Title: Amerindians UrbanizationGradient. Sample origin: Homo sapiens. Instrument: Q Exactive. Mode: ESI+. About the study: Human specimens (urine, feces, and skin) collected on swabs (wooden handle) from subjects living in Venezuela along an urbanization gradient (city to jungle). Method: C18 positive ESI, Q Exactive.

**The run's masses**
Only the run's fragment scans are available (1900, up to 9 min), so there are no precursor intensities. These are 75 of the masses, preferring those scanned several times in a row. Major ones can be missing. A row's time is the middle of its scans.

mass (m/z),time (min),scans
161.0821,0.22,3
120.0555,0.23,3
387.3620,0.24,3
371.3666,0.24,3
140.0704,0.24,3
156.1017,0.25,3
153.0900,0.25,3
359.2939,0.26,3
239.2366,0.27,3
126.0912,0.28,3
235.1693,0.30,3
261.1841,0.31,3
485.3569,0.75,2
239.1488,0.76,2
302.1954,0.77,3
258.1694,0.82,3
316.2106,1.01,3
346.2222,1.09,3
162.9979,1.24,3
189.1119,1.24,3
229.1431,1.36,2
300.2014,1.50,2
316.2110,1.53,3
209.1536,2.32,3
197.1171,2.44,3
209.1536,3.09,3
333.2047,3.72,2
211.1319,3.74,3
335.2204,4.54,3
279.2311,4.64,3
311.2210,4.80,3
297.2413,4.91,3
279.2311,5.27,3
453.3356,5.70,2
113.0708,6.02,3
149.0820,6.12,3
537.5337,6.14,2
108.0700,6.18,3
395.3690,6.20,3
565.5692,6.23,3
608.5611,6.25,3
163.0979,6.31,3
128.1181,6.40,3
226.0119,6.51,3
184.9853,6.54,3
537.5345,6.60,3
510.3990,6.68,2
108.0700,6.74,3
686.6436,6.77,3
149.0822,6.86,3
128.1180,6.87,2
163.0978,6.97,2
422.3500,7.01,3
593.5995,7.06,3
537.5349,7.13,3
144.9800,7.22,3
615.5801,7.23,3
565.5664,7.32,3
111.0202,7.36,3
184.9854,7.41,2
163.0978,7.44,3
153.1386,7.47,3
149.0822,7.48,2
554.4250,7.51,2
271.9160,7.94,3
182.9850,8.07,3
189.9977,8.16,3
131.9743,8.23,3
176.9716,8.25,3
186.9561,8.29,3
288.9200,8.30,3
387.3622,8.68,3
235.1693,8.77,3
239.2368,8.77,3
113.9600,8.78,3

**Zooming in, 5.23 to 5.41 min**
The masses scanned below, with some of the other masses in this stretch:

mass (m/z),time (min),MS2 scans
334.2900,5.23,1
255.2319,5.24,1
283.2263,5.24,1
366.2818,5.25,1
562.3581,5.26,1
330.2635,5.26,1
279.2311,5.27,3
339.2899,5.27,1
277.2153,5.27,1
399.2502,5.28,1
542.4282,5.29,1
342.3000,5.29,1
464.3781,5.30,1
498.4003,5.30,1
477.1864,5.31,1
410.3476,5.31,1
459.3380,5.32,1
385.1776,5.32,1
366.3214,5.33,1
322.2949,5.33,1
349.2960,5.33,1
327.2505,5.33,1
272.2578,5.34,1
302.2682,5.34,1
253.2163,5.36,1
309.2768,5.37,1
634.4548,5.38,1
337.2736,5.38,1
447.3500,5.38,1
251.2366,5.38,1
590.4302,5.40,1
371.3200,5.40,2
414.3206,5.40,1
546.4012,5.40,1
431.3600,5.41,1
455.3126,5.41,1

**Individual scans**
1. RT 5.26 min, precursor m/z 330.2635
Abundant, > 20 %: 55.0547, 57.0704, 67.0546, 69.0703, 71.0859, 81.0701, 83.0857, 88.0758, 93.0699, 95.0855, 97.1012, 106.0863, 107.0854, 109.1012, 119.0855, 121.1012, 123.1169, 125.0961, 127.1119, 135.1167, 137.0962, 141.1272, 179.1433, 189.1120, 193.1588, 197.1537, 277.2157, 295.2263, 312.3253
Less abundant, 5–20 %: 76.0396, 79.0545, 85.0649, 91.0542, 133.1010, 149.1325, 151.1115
Ion formula C18H36NO4+; adduct and structure open. Confidence 1.00.
Peak formulas, by exact mass:
  55.0547 = C4H7+
  57.0704 = C4H9+
  67.0546 = C5H7+
  69.0703 = C5H9+
  71.0859 = C5H11+
  79.0545 = C6H7+
  81.0701 = C6H9+
  83.0857 = C6H11+
  85.0649 = C5H9O+
  91.0542 = C7H7+
  93.0699 = C7H9+
  95.0855 = C7H11+
  97.1012 = C7H13+
  107.0854 = C8H11+
  109.1012 = C8H13+
  119.0855 = C9H11+
  123.1169 = C9H15+
  125.0961 = C8H13O+
  127.1119 = C8H15O+
  133.1010 = C10H13+
  135.1167 = C10H15+
  137.0962 = C9H13O+
  141.1272 = C9H17O+ (C9H19NO3 lost)
  149.1325 = C11H17+
  151.1115 = C10H15O+
  179.1433 = C12H19O+
  189.1120 = C9H17O4+ (C9H19N lost)
  197.1537 = C12H21O2+ (C6H15NO2 lost)
  277.2157 = C18H29O2+ (2 H2O + NH3 lost)
  295.2263 = C18H31O3+ (H2O + NH3 lost)

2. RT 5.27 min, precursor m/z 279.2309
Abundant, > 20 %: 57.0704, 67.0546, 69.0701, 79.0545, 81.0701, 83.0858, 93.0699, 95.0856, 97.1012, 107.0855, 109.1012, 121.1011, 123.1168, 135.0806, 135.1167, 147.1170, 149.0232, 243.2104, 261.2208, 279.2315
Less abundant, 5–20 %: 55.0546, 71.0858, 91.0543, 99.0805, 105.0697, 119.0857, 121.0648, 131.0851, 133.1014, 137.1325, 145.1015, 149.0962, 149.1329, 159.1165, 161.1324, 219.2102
Ion formula C18H31O2+; adduct and structure open. Confidence 1.00. Class: Fatty Acyls.
Peak formulas, by exact mass:
  55.0546 = C4H7+
  57.0704 = C4H9+
  67.0546 = C5H7+
  69.0701 = C5H9+
  71.0858 = C5H11+
  79.0545 = C6H7+
  81.0701 = C6H9+ (C12H22O2 lost)
  83.0858 = C6H11+ (C12H20O2 lost)
  91.0543 = C7H7+ (C11H24O2 lost)
  93.0699 = C7H9+ (C11H22O2 lost)
  95.0856 = C7H11+ (C11H20O2 lost)
  97.1012 = C7H13+ (C11H18O2 lost)
  99.0805 = C6H11O+ (C12H20O lost)
  105.0697 = C8H9+ (C10H22O2 lost)
  107.0855 = C8H11+ (C10H20O2 lost)
  109.1012 = C8H13+ (C10H18O2 lost)
  119.0857 = C9H11+ (C9H20O2 lost)
  121.0648 = C8H9O+ (C10H22O lost)
  123.1168 = C9H15+ (C9H16O2 lost)
  131.0851 = C10H11+
  133.1014 = C10H13+ (C8H18O2 lost)
  135.0806 = C9H11O+ (C9H20O lost)
  135.1167 = C10H15+ (C8H16O2 lost)
  137.1325 = C10H17+ (C8H14O2 lost)
  145.1015 = C11H13+
  147.1170 = C11H15+ (C7H16O2 lost)
  149.0962 = C10H13O+ (C8H18O lost)
  149.1329 = C11H17+ (C7H14O2 lost)
  161.1324 = C12H17+ (C6H14O2 lost)
  219.2102 = C16H27+ (C2H4O2 lost)
  243.2104 = C18H27+ (2 H2O lost)
  261.2208 = C18H29O+ (H2O lost)
  279.2315 = C18H31O2+ precursor

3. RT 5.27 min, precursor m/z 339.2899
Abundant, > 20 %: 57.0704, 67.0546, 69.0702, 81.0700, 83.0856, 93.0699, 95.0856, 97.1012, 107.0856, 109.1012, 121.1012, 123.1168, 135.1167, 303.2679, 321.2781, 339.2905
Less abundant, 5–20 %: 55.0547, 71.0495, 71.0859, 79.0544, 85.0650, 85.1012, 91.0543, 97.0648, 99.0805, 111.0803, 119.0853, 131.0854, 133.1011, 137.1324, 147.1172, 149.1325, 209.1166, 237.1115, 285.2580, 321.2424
Ion formula C21H39O3+; adduct and structure open. Confidence 1.00.
Peak formulas, by exact mass:
  55.0547 = C4H7+
  57.0704 = C4H9+
  67.0546 = C5H7+
  69.0702 = C5H9+
  71.0495 = C4H7O+
  71.0859 = C5H11+
  79.0544 = C6H7+
  81.0700 = C6H9+
  83.0856 = C6H11+
  85.0650 = C5H9O+
  85.1012 = C6H13+
  91.0543 = C7H7+
  93.0699 = C7H9+
  95.0856 = C7H11+
  97.0648 = C6H9O+
  97.1012 = C7H13+
  99.0805 = C6H11O+
  107.0856 = C8H11+
  109.1012 = C8H13+
  111.0803 = C7H11O+
  119.0853 = C9H11+
  123.1168 = C9H15+
  131.0854 = C10H11+
  133.1011 = C10H13+
  135.1167 = C10H15+
  137.1324 = C10H17+
  147.1172 = C11H15+
  149.1325 = C11H17+ (C10H22O3 lost)
  285.2580 = C21H33+ (3 H2O lost)
  303.2679 = C21H35O+ (2 H2O lost)
  321.2781 = C21H37O2+ (H2O lost)
  339.2905 = C21H39O3+ precursor

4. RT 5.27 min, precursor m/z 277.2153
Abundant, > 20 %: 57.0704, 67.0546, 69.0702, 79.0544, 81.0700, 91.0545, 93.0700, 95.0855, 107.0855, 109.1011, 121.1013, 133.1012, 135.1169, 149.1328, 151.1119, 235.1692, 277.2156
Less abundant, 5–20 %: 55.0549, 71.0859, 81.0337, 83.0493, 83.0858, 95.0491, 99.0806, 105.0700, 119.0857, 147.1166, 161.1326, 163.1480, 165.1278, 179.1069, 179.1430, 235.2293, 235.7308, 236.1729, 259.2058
Ion formula C18H29O2+; adduct and structure open. Confidence 1.00.
Peak formulas, by exact mass:
  55.0549 = C4H7+
  57.0704 = C4H9+
  67.0546 = C5H7+
  69.0702 = C5H9+
  71.0859 = C5H11+
  79.0544 = C6H7+ (C12H22O2 lost)
  81.0337 = C5H5O+ (C13H24O lost)
  81.0700 = C6H9+ (C12H20O2 lost)
  83.0493 = C5H7O+ (C13H22O lost)
  83.0858 = C6H11+ (C12H18O2 lost)
  91.0545 = C7H7+ (C11H22O2 lost)
  93.0700 = C7H9+ (C11H20O2 lost)
  95.0491 = C6H7O+ (C12H22O lost)
  95.0855 = C7H11+ (C11H18O2 lost)
  99.0806 = C6H11O+ (C12H18O lost)
  105.0700 = C8H9+ (C10H20O2 lost)
  107.0855 = C8H11+ (C10H18O2 lost)
  109.1011 = C8H13+ (C10H16O2 lost)
  119.0857 = C9H11+ (C9H18O2 lost)
  133.1012 = C10H13+ (C8H16O2 lost)
  135.1169 = C10H15+ (C8H14O2 lost)
  147.1166 = C11H15+ (C7H14O2 lost)
  149.1328 = C11H17+ (C7H12O2 lost)
  151.1119 = C10H15O+ (C8H14O lost)
  161.1326 = C12H17+ (C6H12O2 lost)
  163.1480 = C12H19+ (C6H10O2 lost)
  165.1278 = C11H17O+ (C7H12O lost)
  179.1069 = C11H15O2+ (C7H14 lost)
  179.1430 = C12H19O+ (C6H10O lost)
  235.1692 = C15H23O2+ (C3H6 lost)
  259.2058 = C18H27O+ (H2O lost)
  277.2156 = C18H29O2+ precursor

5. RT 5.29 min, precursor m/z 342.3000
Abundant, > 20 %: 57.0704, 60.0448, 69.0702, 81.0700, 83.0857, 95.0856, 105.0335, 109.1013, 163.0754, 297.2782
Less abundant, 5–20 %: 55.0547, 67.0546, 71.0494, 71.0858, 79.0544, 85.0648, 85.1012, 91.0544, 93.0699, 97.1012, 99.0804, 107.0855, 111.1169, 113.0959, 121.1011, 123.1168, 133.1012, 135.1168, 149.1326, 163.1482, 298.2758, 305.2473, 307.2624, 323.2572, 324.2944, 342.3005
Ion formula C20H40NO3+; adduct and structure open. Confidence 1.00.
Peak formulas, by exact mass:
  55.0547 = C4H7+
  57.0704 = C4H9+
  60.0448 = C2H6NO+
  67.0546 = C5H7+
  69.0702 = C5H9+
  71.0494 = C4H7O+
  71.0858 = C5H11+
  79.0544 = C6H7+
  81.0700 = C6H9+
  83.0857 = C6H11+
  85.0648 = C5H9O+
  85.1012 = C6H13+
  91.0544 = C7H7+
  93.0699 = C7H9+
  95.0856 = C7H11+
  97.1012 = C7H13+
  99.0804 = C6H11O+
  105.0335 = C7H5O+
  107.0855 = C8H11+
  109.1013 = C8H13+
  111.1169 = C8H15+
  113.0959 = C7H13O+
  123.1168 = C9H15+
  133.1012 = C10H13+
  135.1168 = C10H15+
  149.1326 = C11H17+
  163.1482 = C12H19+
  297.2782 = C19H37O2+ (CH3NO lost)
  298.2758 = C18H36NO2+ (C2H4O lost)
  307.2624 = C20H35O2+ (H2O + NH3 lost)
  342.3005 = C20H40NO3+ precursor

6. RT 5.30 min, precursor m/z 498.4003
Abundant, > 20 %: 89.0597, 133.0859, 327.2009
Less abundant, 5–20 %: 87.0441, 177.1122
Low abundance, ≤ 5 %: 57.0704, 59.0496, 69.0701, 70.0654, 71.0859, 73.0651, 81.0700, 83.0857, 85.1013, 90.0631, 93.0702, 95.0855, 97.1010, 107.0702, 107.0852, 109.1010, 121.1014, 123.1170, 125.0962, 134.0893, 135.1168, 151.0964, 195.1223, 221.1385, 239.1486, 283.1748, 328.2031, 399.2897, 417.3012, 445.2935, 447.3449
C25H56NO8+; most likely C25H52O8 as [M+NH4]+. No structure assigned. Confidence 0.94.
Candidates for C25H52O8 [M+NH4]+, with the chance of each:
  CCCCCCCCCCCOCCOCCOCCOCCOCCOCCOCCO: 0.10
  CCCCCCCCCC(C)OCCOCCOCCOCCOCCOCCOCCO (in silico): 0.03
  not listed: 0.87
Peak formulas, by exact mass:
  87.0441 = C4H7O2+
  89.0597 = C4H9O2+
  133.0859 = C6H13O3+
  177.1122 = C8H17O4+
  327.2009 = C14H31O8+ (C11H25N lost)

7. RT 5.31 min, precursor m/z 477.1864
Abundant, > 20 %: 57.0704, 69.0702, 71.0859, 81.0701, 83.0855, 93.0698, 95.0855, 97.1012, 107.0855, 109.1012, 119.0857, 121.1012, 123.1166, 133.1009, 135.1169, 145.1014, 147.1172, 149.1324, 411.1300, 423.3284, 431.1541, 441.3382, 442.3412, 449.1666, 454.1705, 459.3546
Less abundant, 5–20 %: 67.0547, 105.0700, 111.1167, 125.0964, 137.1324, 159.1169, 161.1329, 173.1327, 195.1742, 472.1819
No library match. No formula scored well. Small ions: 173.1327 C13H17+, 161.1329 C12H17+, 159.1169 C12H15+, 149.1324 C11H17+, 147.1172 C11H15+, 145.1014 C11H13+, 137.1324 C10H17+, 135.1169 C10H15+, 133.1009 C10H13+, 123.1166 C9H15+, 119.0857 C9H11+, 111.1167 C8H15+, 109.1012 C8H13+, 107.0855 C8H11+, 105.0700 C8H9+, 97.1012 C7H13+, 95.0855 C7H11+, 93.0698 C7H9+, 83.0855 C6H11+, 81.0701 C6H9+, 71.0859 C5H11+, 69.0702 C5H9+, 67.0547 C5H7+, 57.0704 C4H9+.

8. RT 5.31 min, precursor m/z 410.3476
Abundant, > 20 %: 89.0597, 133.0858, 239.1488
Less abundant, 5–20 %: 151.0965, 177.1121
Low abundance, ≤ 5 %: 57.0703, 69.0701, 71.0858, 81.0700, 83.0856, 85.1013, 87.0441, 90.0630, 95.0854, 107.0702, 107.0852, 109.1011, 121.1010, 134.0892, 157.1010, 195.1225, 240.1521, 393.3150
C21H48NO6+; most likely C21H44O6 as [M+NH4]+. No structure assigned. Confidence 0.98.
Candidates for C21H44O6 [M+NH4]+, with the chance of each:
  2-[2-[2-[2-(2-undecoxyethoxy)ethoxy]ethoxy]ethoxy]ethanol, CCCCCCCCCCCOCCOCCOCCOCCOCCO: 0.43
  CCCCCCCCCC(C)OCCOCCOCCOCCOCCO: 0.19
  CCCCCCCCC(CC)OCCOCCOCCOCCOCCO: 0.06
  not listed: 0.32
Peak formulas, by exact mass:
  151.0965 = C6H15O4+
  195.1225 = C8H19O5+
  239.1488 = C10H23O6+ (C11H25N lost)

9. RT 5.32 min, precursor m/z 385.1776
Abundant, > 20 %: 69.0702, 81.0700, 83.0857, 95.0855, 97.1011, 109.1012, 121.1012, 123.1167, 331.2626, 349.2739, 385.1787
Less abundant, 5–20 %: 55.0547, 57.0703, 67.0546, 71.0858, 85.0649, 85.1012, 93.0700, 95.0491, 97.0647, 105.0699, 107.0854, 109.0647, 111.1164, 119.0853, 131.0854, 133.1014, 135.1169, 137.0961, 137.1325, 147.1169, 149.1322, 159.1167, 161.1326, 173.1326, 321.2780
Best ion formula, uncertain: C21H30KO4+. Confidence 0.74.
Peak formulas, by exact mass:
  55.0547 = C4H7+
  57.0703 = C4H9+
  67.0546 = C5H7+
  69.0702 = C5H9+
  71.0858 = C5H11+
  81.0700 = C6H9+
  83.0857 = C6H11+
  85.0649 = C5H9O+
  85.1012 = C6H13+
  93.0700 = C7H9+
  95.0491 = C6H7O+
  95.0855 = C7H11+
  97.0647 = C6H9O+
  97.1011 = C7H13+
  105.0699 = C8H9+
  107.0854 = C8H11+
  109.0647 = C7H9O+
  109.1012 = C8H13+
  111.1164 = C8H15+
  119.0853 = C9H11+
  123.1167 = C9H15+
  131.0854 = C10H11+
  133.1014 = C10H13+
  135.1169 = C10H15+
  137.0961 = C9H13O+
  137.1325 = C10H17+
  147.1169 = C11H15+
  149.1322 = C11H17+
  159.1167 = C12H15+
  161.1326 = C12H17+
  173.1326 = C13H17+
  385.1787 = C21H30KO4+ precursor

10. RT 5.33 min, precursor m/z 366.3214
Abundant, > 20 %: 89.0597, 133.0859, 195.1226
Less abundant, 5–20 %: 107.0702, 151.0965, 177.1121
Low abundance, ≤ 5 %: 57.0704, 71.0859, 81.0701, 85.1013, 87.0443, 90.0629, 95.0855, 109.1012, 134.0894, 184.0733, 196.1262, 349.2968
C19H44NO5+; most likely C19H40O5 as [M+NH4]+. No structure assigned. Confidence 0.99.
Candidates for C19H40O5 [M+NH4]+, with the chance of each:
  2-[2-[2-(2-undecoxyethoxy)ethoxy]ethoxy]ethanol, CCCCCCCCCCCOCCOCCOCCOCCO: 0.49
  not listed: 0.51
Peak formulas, by exact mass:
  57.0704 = C4H9+
  107.0702 = C4H11O3+
  151.0965 = C6H15O4+
  195.1226 = C8H19O5+ (C11H25N lost)

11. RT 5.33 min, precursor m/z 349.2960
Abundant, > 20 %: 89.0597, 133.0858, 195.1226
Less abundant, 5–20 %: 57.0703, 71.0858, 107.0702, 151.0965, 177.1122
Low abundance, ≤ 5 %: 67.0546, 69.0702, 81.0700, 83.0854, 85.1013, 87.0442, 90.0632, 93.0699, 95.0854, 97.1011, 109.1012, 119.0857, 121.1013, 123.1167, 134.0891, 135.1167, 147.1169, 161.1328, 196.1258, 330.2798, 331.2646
Appears at about the same time as scan 10, and together they fit one molecule, C19H40O5, as [M+NH4]+ there and [M+H]+ here. The ion is then C19H41O5+.
Peak formulas, by exact mass:
  57.0703 = C4H9+
  71.0858 = C5H11+
  85.1013 = C6H13+
  95.0854 = C7H11+
  107.0702 = C4H11O3+
  151.0965 = C6H15O4+ (C13H26O lost)
  195.1226 = C8H19O5+ (C11H22 lost)

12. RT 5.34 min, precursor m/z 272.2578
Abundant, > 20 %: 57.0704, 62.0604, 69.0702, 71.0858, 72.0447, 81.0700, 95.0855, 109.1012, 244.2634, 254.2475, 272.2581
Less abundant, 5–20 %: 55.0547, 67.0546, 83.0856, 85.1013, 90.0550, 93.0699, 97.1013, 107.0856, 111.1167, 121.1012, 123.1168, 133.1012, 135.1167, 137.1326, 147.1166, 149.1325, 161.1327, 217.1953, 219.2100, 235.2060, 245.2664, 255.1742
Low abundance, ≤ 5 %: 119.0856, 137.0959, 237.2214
Ion formula C16H34NO2+; adduct and structure open. Confidence 1.00.
Peak formulas, by exact mass:
  55.0547 = C4H7+
  57.0704 = C4H9+
  62.0604 = C2H8NO+
  67.0546 = C5H7+
  69.0702 = C5H9+
  71.0858 = C5H11+
  72.0447 = C3H6NO+
  81.0700 = C6H9+
  83.0856 = C6H11+ (C10H23NO2 lost)
  85.1013 = C6H13+ (C10H21NO2 lost)
  90.0550 = C3H8NO2+ (C13H26 lost)
  93.0699 = C7H9+
  95.0855 = C7H11+
  97.1013 = C7H13+ (C9H21NO2 lost)
  107.0856 = C8H11+
  109.1012 = C8H13+
  111.1167 = C8H15+ (C8H19NO2 lost)
  119.0856 = C9H11+
  123.1168 = C9H15+
  133.1012 = C10H13+
  135.1167 = C10H15+
  137.0959 = C9H13O+
  137.1326 = C10H17+
  147.1166 = C11H15+
  149.1325 = C11H17+
  219.2100 = C16H27+ (2 H2O + NH3 lost)
  237.2214 = C16H29O+ (H2O + NH3 lost)
  244.2634 = C15H34NO+ (CO lost)
  254.2475 = C16H32NO+ (H2O lost)
  272.2581 = C16H34NO2+ precursor

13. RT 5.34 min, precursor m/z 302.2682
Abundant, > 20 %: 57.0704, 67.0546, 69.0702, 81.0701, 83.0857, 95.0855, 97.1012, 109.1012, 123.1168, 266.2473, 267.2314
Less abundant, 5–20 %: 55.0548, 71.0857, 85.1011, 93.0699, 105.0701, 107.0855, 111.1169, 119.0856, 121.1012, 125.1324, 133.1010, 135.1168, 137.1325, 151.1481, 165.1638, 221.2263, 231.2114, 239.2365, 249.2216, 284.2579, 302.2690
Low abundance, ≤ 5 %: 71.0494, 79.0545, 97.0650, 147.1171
Ion formula C17H36NO3+; adduct and structure open. Confidence 0.98.
Peak formulas, by exact mass:
  55.0548 = C4H7+
  57.0704 = C4H9+
  67.0546 = C5H7+
  69.0702 = C5H9+
  71.0494 = C4H7O+
  71.0857 = C5H11+
  79.0545 = C6H7+
  81.0701 = C6H9+
  83.0857 = C6H11+
  85.1011 = C6H13+
  93.0699 = C7H9+
  95.0855 = C7H11+
  97.1012 = C7H13+
  105.0701 = C8H9+
  107.0855 = C8H11+
  109.1012 = C8H13+
  111.1169 = C8H15+ (C9H21NO3 lost)
  119.0856 = C9H11+
  123.1168 = C9H15+
  125.1324 = C9H17+ (C8H19NO3 lost)
  133.1010 = C10H13+
  135.1168 = C10H15+
  137.1325 = C10H17+
  151.1481 = C11H19+
  165.1638 = C12H21+
  221.2263 = C16H29+
  231.2114 = C17H27+
  239.2365 = C16H31O+ (CH5NO2 lost)
  249.2216 = C17H29O+ (2 H2O + NH3 lost)
  266.2473 = C17H32NO+ (2 H2O lost)
  267.2314 = C17H31O2+ (H2O + NH3 lost)
  284.2579 = C17H34NO2+ (H2O lost)
  302.2690 = C17H36NO3+ precursor

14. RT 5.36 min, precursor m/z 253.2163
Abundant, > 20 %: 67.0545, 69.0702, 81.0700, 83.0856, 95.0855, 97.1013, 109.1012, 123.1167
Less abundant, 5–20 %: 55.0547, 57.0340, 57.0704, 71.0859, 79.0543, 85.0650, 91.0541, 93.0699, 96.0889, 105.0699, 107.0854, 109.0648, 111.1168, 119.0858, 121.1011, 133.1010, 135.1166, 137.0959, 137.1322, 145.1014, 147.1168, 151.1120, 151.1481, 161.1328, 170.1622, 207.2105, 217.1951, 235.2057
Ion formula C16H29O2+; adduct and structure open. Confidence 1.00.
Peak formulas, by exact mass:
  55.0547 = C4H7+ (C12H22O2 lost)
  57.0340 = C3H5O+ (C13H24O lost)
  57.0704 = C4H9+ (C12H20O2 lost)
  67.0545 = C5H7+ (C11H22O2 lost)
  69.0702 = C5H9+ (C11H20O2 lost)
  71.0859 = C5H11+ (C11H18O2 lost)
  79.0543 = C6H7+ (C10H22O2 lost)
  81.0700 = C6H9+ (C10H20O2 lost)
  83.0856 = C6H11+ (C10H18O2 lost)
  85.0650 = C5H9O+ (C11H20O lost)
  91.0541 = C7H7+
  93.0699 = C7H9+ (C9H20O2 lost)
  95.0855 = C7H11+ (C9H18O2 lost)
  97.1013 = C7H13+ (C9H16O2 lost)
  105.0699 = C8H9+
  107.0854 = C8H11+ (C8H18O2 lost)
  109.0648 = C7H9O+ (C9H20O lost)
  109.1012 = C8H13+ (C8H16O2 lost)
  111.1168 = C8H15+ (C8H14O2 lost)
  119.0858 = C9H11+
  123.1167 = C9H15+ (C7H14O2 lost)
  133.1010 = C10H13+
  135.1166 = C10H15+ (C6H14O2 lost)
  137.0959 = C9H13O+ (C7H16O lost)
  137.1322 = C10H17+ (C6H12O2 lost)
  151.1120 = C10H15O+ (C6H14O lost)
  151.1481 = C11H19+ (C5H10O2 lost)
  207.2105 = C15H27+ (CH2O2 lost)
  217.1951 = C16H25+ (2 H2O lost)
  235.2057 = C16H27O+ (H2O lost)

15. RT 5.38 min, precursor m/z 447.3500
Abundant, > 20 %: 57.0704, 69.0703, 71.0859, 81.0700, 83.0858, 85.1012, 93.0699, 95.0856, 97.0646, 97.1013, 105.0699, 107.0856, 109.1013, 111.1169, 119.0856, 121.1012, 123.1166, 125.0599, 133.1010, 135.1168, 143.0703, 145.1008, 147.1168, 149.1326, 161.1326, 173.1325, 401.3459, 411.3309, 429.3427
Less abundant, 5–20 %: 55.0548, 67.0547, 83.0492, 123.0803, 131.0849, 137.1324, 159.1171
Ion formula C28H47O4+; adduct and structure open. Confidence 0.98.
Peak formulas, by exact mass:
  55.0548 = C4H7+
  57.0704 = C4H9+
  67.0547 = C5H7+
  69.0703 = C5H9+
  71.0859 = C5H11+
  81.0700 = C6H9+
  83.0492 = C5H7O+
  83.0858 = C6H11+
  85.1012 = C6H13+
  93.0699 = C7H9+
  95.0856 = C7H11+
  97.0646 = C6H9O+
  97.1013 = C7H13+
  105.0699 = C8H9+
  107.0856 = C8H11+
  109.1013 = C8H13+
  111.1169 = C8H15+
  119.0856 = C9H11+
  123.0803 = C8H11O+
  123.1166 = C9H15+
  125.0599 = C7H9O2+
  131.0849 = C10H11+
  133.1010 = C10H13+
  135.1168 = C10H15+
  137.1324 = C10H17+
  143.0703 = C7H11O3+
  145.1008 = C11H13+
  147.1168 = C11H15+
  149.1326 = C11H17+
  159.1171 = C12H15+
  161.1326 = C12H17+
  173.1325 = C13H17+

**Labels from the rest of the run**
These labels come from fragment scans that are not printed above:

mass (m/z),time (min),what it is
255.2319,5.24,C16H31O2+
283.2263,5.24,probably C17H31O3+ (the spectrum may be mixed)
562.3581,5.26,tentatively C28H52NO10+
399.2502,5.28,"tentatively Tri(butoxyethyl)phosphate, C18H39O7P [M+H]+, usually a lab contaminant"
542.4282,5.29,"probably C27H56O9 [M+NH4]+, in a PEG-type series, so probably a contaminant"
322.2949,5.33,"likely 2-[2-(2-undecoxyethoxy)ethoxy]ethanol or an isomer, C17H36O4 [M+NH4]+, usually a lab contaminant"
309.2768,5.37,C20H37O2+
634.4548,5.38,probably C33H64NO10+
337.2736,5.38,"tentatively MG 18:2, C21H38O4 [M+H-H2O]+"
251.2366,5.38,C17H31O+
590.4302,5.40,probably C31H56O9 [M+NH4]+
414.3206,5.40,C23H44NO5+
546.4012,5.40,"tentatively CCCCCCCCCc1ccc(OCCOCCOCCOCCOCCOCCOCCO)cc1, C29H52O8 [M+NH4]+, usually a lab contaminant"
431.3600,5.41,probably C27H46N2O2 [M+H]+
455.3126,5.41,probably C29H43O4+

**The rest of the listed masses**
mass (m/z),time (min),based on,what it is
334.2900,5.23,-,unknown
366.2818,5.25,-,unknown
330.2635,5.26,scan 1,C18H36NO4+
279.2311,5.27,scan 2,C18H31O2+
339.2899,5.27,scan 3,C21H39O3+
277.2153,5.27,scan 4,C18H29O2+
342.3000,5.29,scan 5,C20H40NO3+
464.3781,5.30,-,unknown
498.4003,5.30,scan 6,"probably C25H52O8 [M+NH4]+, in a PEG-type series, so probably a contaminant"
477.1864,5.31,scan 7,unknown
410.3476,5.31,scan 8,"probably C21H44O6 [M+NH4]+, in a PEG-type series, so probably a contaminant"
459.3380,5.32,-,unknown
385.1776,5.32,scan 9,tentatively C21H30KO4+
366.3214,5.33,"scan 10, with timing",probably [M+NH4]+ of the molecule that gives 349.2960 (C19H40O5)
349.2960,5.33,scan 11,probably C19H40O5 [M+H]+
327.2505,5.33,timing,"probably [M+Na]+ of the molecule that gives 322.2949 (likely 2-[2-(2-undecoxyethoxy)ethoxy]ethanol or an isomer), usually a lab contaminant"
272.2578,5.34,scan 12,C16H34NO2+
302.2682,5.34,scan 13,C17H36NO3+
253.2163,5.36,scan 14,C16H29O2+
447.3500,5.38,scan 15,C28H47O4+
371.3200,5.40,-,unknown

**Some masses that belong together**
- At 5.33 min, 2 masses probably come from one molecule, likely 2-[2-(2-undecoxyethoxy)ethoxy]ethanol or an isomer (C17H36O4), usually a lab contaminant: 322.2949 [M+NH4]+ and 327.2505 [M+Na]+.
- At 5.33 min, 2 masses probably come from one molecule, C19H40O5: 349.2960 [M+H]+ and 366.3214 [M+NH4]+.